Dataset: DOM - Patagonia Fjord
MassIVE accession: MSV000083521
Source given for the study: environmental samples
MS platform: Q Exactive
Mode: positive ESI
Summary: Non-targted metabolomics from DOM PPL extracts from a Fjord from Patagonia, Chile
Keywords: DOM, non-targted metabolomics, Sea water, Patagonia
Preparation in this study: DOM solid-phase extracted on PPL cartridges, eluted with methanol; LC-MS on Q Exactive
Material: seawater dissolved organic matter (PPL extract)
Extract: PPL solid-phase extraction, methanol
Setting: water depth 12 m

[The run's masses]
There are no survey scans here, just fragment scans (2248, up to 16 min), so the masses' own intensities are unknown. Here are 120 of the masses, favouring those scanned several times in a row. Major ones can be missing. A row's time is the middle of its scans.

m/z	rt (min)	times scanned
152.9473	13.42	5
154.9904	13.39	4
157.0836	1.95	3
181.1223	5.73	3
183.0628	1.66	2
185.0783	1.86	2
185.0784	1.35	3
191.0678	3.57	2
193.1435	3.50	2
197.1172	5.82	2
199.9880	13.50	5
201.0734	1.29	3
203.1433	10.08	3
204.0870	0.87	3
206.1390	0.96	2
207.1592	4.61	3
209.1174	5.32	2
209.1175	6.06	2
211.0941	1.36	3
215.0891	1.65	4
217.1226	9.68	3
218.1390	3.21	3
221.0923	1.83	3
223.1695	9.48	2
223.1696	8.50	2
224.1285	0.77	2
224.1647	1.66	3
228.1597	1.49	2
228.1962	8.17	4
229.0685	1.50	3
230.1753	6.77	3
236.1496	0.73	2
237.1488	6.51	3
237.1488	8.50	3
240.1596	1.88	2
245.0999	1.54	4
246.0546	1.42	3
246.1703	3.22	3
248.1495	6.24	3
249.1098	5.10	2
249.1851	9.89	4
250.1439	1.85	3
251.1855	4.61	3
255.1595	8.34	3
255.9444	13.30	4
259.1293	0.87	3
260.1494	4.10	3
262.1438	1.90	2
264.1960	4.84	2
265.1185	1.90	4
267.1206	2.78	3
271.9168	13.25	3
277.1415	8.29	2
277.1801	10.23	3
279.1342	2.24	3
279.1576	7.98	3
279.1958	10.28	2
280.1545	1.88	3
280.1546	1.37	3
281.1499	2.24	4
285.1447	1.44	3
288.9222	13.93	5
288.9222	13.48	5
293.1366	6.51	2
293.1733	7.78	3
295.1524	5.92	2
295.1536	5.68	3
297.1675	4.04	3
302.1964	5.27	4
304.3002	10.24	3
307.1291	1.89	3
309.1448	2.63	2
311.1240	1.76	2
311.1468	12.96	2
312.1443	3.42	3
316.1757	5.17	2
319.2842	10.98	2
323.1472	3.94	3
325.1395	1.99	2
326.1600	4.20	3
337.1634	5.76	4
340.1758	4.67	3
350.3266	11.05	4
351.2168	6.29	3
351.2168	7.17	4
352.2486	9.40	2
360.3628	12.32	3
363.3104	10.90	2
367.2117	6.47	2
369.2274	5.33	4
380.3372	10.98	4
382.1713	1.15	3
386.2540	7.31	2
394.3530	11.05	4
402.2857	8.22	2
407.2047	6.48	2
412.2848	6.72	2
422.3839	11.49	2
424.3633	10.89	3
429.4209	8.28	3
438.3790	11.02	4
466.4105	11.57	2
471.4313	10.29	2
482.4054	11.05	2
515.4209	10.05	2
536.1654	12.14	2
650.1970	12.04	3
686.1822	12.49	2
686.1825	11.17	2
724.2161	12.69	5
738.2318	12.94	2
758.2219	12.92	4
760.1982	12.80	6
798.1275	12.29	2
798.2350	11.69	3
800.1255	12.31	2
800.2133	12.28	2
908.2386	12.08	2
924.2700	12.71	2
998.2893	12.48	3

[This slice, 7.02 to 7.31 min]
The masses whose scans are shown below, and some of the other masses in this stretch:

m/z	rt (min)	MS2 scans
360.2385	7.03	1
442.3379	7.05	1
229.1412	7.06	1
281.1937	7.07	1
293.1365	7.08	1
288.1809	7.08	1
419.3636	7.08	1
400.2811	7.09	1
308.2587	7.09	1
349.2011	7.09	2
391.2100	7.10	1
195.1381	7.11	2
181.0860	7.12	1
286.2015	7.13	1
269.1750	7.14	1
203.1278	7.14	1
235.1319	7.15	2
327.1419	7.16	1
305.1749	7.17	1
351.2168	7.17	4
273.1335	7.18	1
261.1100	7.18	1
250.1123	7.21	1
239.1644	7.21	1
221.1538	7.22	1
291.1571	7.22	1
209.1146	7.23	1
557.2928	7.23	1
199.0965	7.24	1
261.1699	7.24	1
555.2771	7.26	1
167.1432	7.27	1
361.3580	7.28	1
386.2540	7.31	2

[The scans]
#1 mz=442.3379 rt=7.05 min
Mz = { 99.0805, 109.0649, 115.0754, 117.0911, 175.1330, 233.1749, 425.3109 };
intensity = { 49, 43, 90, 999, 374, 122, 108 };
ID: [M+NH4]+ of C21H44O8, probably PPG (7), CC(O)COC(C)COC(C)COC(C)COC(C)COC(C)COC(C)CO. Class: Organooxygen compounds.
Candidates for C21H44O8 [M+NH4]+, with the chance of each: 0.73 PPG (7), CC(O)COC(C)COC(C)COC(C)COC(C)COC(C)COC(C)CO; 0.04 CC(O)COCC(C)OCC(C)OCC(C)OCC(C)OCC(C)OCC(C)O; 0.23 none of these

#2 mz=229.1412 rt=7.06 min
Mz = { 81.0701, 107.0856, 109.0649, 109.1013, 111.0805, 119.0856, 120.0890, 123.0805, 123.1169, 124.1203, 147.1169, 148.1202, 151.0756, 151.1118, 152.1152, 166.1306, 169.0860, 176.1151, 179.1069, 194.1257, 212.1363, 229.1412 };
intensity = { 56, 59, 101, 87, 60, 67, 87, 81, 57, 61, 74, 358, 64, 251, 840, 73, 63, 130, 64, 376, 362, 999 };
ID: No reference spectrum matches. No formula scored well. By mass alone: 169.0860 C9H13O3+.

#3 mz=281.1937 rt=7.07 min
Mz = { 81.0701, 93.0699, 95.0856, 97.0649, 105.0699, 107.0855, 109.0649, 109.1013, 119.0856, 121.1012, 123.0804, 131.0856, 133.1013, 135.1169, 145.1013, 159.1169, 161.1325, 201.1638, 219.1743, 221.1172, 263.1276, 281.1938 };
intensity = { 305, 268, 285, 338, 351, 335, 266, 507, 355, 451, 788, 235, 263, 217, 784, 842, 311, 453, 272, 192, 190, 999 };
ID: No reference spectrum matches. Formula candidates: C17H29OS+, score 0.33. By mass alone: 119.0856 C9H11+, 109.1013 C8H13+, 107.0855 C8H11+, 105.0699 C8H9+, 97.0649 C6H9O+.

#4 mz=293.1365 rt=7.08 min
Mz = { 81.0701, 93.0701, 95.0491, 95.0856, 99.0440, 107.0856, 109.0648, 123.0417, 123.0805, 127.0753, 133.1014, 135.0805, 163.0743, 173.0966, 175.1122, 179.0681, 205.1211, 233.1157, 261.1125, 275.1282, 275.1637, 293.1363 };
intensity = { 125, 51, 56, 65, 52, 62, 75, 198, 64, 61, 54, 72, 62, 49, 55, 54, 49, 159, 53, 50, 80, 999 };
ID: Tentative composition C14H22NaO5+.

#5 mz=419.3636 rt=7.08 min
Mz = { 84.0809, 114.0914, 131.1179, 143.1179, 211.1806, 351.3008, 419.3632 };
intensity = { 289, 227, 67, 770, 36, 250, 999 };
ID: Assigned product ions: 351.3008 C21H39N2O2+, 143.1179 C7H15N2O+, 84.0809 C5H10N+. C26H47N2O2+; most likely C26H46N2O2 as [M+H]+. No structure assigned.

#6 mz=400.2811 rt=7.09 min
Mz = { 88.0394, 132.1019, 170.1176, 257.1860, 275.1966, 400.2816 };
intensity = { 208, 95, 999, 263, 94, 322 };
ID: Assigned product ions: 257.1860 C13H25N2O3+, 170.1176 C9H16NO2+, 88.0394 C3H6NO2+. C20H38N3O5+; most likely C20H37N3O5 as [M+H]+. No structure assigned.
Candidates for C20H37N3O5 [M+H]+, with the chance of each: 0.17 O=C(NC1CCCCC1)OCCN(CCO)CCOC(=O)NC1CCCCC1 (in silico); 0.83 none of these

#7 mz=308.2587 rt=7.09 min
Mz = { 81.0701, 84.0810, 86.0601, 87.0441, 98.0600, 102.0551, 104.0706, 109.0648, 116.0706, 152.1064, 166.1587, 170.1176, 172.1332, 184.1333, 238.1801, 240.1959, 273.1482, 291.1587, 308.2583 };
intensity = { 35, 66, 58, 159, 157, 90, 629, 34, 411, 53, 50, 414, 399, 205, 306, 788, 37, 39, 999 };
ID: Assigned product ions: 240.1959 C14H26NO2+, 238.1801 C14H24NO2+, 172.1332 C9H18NO2+, 170.1176 C9H16NO2+, 116.0706 C5H10NO2+, 104.0706 C4H10NO2+. Ion formula C19H34NO2+; adduct and structure open.

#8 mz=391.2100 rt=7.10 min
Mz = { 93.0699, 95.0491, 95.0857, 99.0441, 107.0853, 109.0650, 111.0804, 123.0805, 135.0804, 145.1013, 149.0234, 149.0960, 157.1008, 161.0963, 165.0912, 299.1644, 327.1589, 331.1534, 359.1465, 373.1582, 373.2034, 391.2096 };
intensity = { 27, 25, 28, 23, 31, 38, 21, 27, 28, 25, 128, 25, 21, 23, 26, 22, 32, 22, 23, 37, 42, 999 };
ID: Assigned product ions: 149.0234 C8H5O3+, 109.0650 C7H9O+. Tentative composition C20H32NaO6+.

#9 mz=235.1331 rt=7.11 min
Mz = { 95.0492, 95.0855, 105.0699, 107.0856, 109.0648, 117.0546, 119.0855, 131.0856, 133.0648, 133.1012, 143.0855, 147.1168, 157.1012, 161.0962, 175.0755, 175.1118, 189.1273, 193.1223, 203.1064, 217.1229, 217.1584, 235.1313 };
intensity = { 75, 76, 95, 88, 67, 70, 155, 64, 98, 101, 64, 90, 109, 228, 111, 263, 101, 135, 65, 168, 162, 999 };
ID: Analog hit: Eremofortin B | CC(C)=C1CC2(C)C(=CC1=O)C1OC1C(O)C2C | [M+H]+ | delta -14.0157 | -CH2. Likely C14H18O3, observed as [M+H]+. The scaffold is a hypothesis.

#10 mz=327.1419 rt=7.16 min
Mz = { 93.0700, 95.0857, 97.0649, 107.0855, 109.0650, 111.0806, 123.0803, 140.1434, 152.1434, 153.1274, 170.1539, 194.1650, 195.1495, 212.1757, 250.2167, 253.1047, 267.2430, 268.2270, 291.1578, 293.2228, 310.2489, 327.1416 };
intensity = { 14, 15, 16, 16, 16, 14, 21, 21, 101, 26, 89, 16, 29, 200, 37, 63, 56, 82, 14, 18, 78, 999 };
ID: Tentative composition C14H24NaO7+. A better scan would help confirm this.

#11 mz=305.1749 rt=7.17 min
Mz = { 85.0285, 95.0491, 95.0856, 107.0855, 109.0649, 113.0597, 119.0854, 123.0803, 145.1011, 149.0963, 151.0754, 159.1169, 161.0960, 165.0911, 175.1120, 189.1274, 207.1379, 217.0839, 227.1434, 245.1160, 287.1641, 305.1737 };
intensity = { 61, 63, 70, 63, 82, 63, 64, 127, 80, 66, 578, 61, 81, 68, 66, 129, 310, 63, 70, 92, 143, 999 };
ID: Ion formula C18H25O4+; adduct and structure open.

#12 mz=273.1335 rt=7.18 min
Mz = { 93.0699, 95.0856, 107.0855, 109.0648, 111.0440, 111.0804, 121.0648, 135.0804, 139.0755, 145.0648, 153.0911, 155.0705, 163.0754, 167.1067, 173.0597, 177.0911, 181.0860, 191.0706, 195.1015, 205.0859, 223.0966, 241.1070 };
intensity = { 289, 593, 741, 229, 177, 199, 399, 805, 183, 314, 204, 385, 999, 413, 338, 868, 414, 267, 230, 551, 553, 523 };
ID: C13H21O6+; most likely C13H20O6 as [M+H]+. No structure assigned.

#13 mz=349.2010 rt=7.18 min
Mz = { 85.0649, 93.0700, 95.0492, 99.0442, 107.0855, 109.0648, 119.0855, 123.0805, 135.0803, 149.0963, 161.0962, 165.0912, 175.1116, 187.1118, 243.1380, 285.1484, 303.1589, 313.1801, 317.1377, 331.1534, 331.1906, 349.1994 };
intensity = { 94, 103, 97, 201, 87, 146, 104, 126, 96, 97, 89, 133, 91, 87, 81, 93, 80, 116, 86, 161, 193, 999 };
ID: C20H29O5+; most likely C20H28O5 as [M+H]+. No structure assigned.

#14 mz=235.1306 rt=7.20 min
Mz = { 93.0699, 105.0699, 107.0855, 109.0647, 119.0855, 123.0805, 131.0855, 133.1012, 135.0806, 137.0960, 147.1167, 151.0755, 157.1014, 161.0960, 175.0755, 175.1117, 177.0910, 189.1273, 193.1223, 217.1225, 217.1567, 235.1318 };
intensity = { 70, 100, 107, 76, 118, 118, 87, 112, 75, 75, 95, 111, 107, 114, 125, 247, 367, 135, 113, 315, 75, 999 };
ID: C12H20NaO3+; most likely C12H20O3 as [M+Na]+. No structure assigned.

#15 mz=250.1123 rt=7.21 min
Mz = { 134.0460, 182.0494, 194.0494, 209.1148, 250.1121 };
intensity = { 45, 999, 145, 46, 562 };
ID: [M+H]+ of C11H15N5S; best candidate, uncertain: N-(3-methylbut-2-enyl)-2-methylsulfanyl-7H-purin-6-amine, CSc1nc(NCC=C(C)C)c2[nH]cnc2n1.
Candidates for C11H15N5S [M+H]+, with the chance of each: 0.61 N-(3-methylbut-2-enyl)-2-methylsulfanyl-7H-purin-6-amine, CSc1nc(NCC=C(C)C)c2[nH]cnc2n1; 0.39 none of these

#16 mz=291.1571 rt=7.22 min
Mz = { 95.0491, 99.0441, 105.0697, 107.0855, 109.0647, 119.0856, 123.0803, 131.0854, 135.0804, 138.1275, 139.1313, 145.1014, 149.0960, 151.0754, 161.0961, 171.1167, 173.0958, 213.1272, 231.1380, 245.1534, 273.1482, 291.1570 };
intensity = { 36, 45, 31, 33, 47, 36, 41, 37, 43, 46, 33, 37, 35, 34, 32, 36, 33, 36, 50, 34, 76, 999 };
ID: Fragment formulas: 231.1380 C15H19O2+, 135.0804 C9H11O+, 109.0647 C7H9O+, 99.0441 C5H7O2+. C15H24NaO4+; most likely C15H24O4 as [M+Na]+. No structure assigned.

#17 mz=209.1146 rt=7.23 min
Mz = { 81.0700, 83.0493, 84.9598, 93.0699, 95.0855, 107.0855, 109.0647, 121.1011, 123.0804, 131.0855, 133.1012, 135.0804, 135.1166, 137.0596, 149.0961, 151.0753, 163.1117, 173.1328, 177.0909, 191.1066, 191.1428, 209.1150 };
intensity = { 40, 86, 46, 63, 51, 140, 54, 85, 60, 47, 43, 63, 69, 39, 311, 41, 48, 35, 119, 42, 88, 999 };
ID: C10H18NaO3+; most likely C10H18O3 as [M+Na]+. No structure assigned.

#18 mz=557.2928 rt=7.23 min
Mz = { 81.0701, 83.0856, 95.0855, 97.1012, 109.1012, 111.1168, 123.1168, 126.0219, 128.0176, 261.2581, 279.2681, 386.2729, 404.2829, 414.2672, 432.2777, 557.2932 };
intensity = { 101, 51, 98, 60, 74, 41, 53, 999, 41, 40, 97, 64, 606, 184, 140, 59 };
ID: C24H49N2O8S2+; most likely C24H48N2O8S2 as [M+H]+. No structure assigned.
Candidates for C24H48N2O8S2 [M+H]+, with the chance of each: 0.10 O=C(CCCCCCCCCCCCCCCCCCC(=O)NCCS(=O)(=O)O)NCCS(=O)(=O)O (in silico); 0.90 none of these

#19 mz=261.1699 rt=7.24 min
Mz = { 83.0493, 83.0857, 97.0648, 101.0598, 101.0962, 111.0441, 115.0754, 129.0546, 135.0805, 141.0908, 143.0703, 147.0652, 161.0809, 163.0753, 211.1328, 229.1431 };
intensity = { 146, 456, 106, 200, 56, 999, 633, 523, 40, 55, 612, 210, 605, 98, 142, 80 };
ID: Fragment formulas: 161.0809 C7H13O4+, 143.0703 C7H11O3+, 115.0754 C6H11O2+, 111.0441 C6H7O2+. C13H25O5+; most likely C13H24O5 as [M+H]+. No structure assigned.
Candidates for C13H24O5 [M+H]+, with the chance of each: 0.10 6-O-(6-hydroxyhexyl) 1-O-methyl hexanedioate, COC(=O)CCCCC(=O)OCCCCCCO; 0.90 none of these

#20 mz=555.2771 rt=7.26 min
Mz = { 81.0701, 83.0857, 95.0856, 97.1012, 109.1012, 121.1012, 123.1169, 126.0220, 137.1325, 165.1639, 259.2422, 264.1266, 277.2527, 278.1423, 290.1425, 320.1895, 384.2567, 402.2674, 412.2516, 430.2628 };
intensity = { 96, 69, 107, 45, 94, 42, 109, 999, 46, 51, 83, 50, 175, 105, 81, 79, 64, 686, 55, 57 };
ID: Assigned ions: 402.2674 C21H40NO4S+, 277.2527 C19H33O+, 126.0220 C2H8NO3S+, 123.1169 C9H15+. C24H47N2O8S2+; most likely C24H46N2O8S2 as [M+H]+. No structure assigned.

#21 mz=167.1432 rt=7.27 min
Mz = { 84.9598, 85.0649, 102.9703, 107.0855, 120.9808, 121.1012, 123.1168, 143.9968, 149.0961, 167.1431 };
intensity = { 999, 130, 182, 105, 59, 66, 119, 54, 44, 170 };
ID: Assigned product ions: 123.1168 C9H15+, 107.0855 C8H11+, 85.0649 C5H9O+. Ion formula C11H19O+; adduct and structure open. Some main peaks are unassigned, so the spectrum may be mixed.

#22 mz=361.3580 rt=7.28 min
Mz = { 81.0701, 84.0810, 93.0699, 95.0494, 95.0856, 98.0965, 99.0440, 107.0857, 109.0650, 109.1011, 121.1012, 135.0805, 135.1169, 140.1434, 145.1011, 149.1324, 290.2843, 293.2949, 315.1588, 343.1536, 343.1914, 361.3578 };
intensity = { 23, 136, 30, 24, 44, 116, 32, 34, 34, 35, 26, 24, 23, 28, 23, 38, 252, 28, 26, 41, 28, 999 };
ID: C24H45N2+; most likely C24H44N2 as [M+H]+. No structure assigned.

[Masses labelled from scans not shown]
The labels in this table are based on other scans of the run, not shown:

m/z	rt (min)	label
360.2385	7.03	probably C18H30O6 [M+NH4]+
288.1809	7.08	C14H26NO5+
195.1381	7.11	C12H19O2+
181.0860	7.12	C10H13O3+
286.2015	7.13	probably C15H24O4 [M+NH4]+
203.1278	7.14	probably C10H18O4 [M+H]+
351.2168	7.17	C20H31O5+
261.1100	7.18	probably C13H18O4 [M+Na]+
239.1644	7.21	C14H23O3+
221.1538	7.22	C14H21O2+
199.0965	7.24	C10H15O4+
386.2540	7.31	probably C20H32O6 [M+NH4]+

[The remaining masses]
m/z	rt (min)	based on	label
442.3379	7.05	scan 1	likely PPG (7), C21H44O8 [M+NH4]+, usually a lab contaminant
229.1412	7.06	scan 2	not assigned
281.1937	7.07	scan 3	not assigned
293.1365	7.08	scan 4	tentatively C14H22NaO5+
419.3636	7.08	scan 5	probably C26H46N2O2 [M+H]+
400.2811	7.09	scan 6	probably C20H37N3O5 [M+H]+
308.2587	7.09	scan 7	C19H34NO2+
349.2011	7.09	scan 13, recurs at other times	probably C20H28O5 [M+H]+ (perhaps background, or a peak's tail)
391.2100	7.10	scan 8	tentatively C20H32NaO6+
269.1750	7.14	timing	probably [M+H]+ of the molecule that gives 291.1571 (C15H24O4)
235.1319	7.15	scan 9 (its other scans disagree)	probably C14H18O3 [M+H]+, in a PEG-type series, so probably a contaminant
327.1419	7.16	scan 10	tentatively C14H24NaO7+
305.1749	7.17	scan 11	C18H25O4+
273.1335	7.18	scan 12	probably C13H20O6 [M+H]+
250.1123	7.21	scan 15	tentatively N-(3-methylbut-2-enyl)-2-methylsulfanyl-7H-purin-6-amine, C11H15N5S [M+H]+
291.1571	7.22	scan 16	probably C15H24O4 [M+Na]+
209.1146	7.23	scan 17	probably C10H18O3 [M+Na]+
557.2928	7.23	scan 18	probably C24H48N2O8S2 [M+H]+
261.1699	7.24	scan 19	probably C13H24O5 [M+H]+
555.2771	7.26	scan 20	probably C24H46N2O8S2 [M+H]+
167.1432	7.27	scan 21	probably C11H19O+ (the spectrum may be mixed)
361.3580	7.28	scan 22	probably C24H44N2 [M+H]+

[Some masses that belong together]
- At 7.22 min, 2 masses probably come from one molecule, C15H24O4: 291.1571 [M+Na]+ and 269.1750 [M+H]+.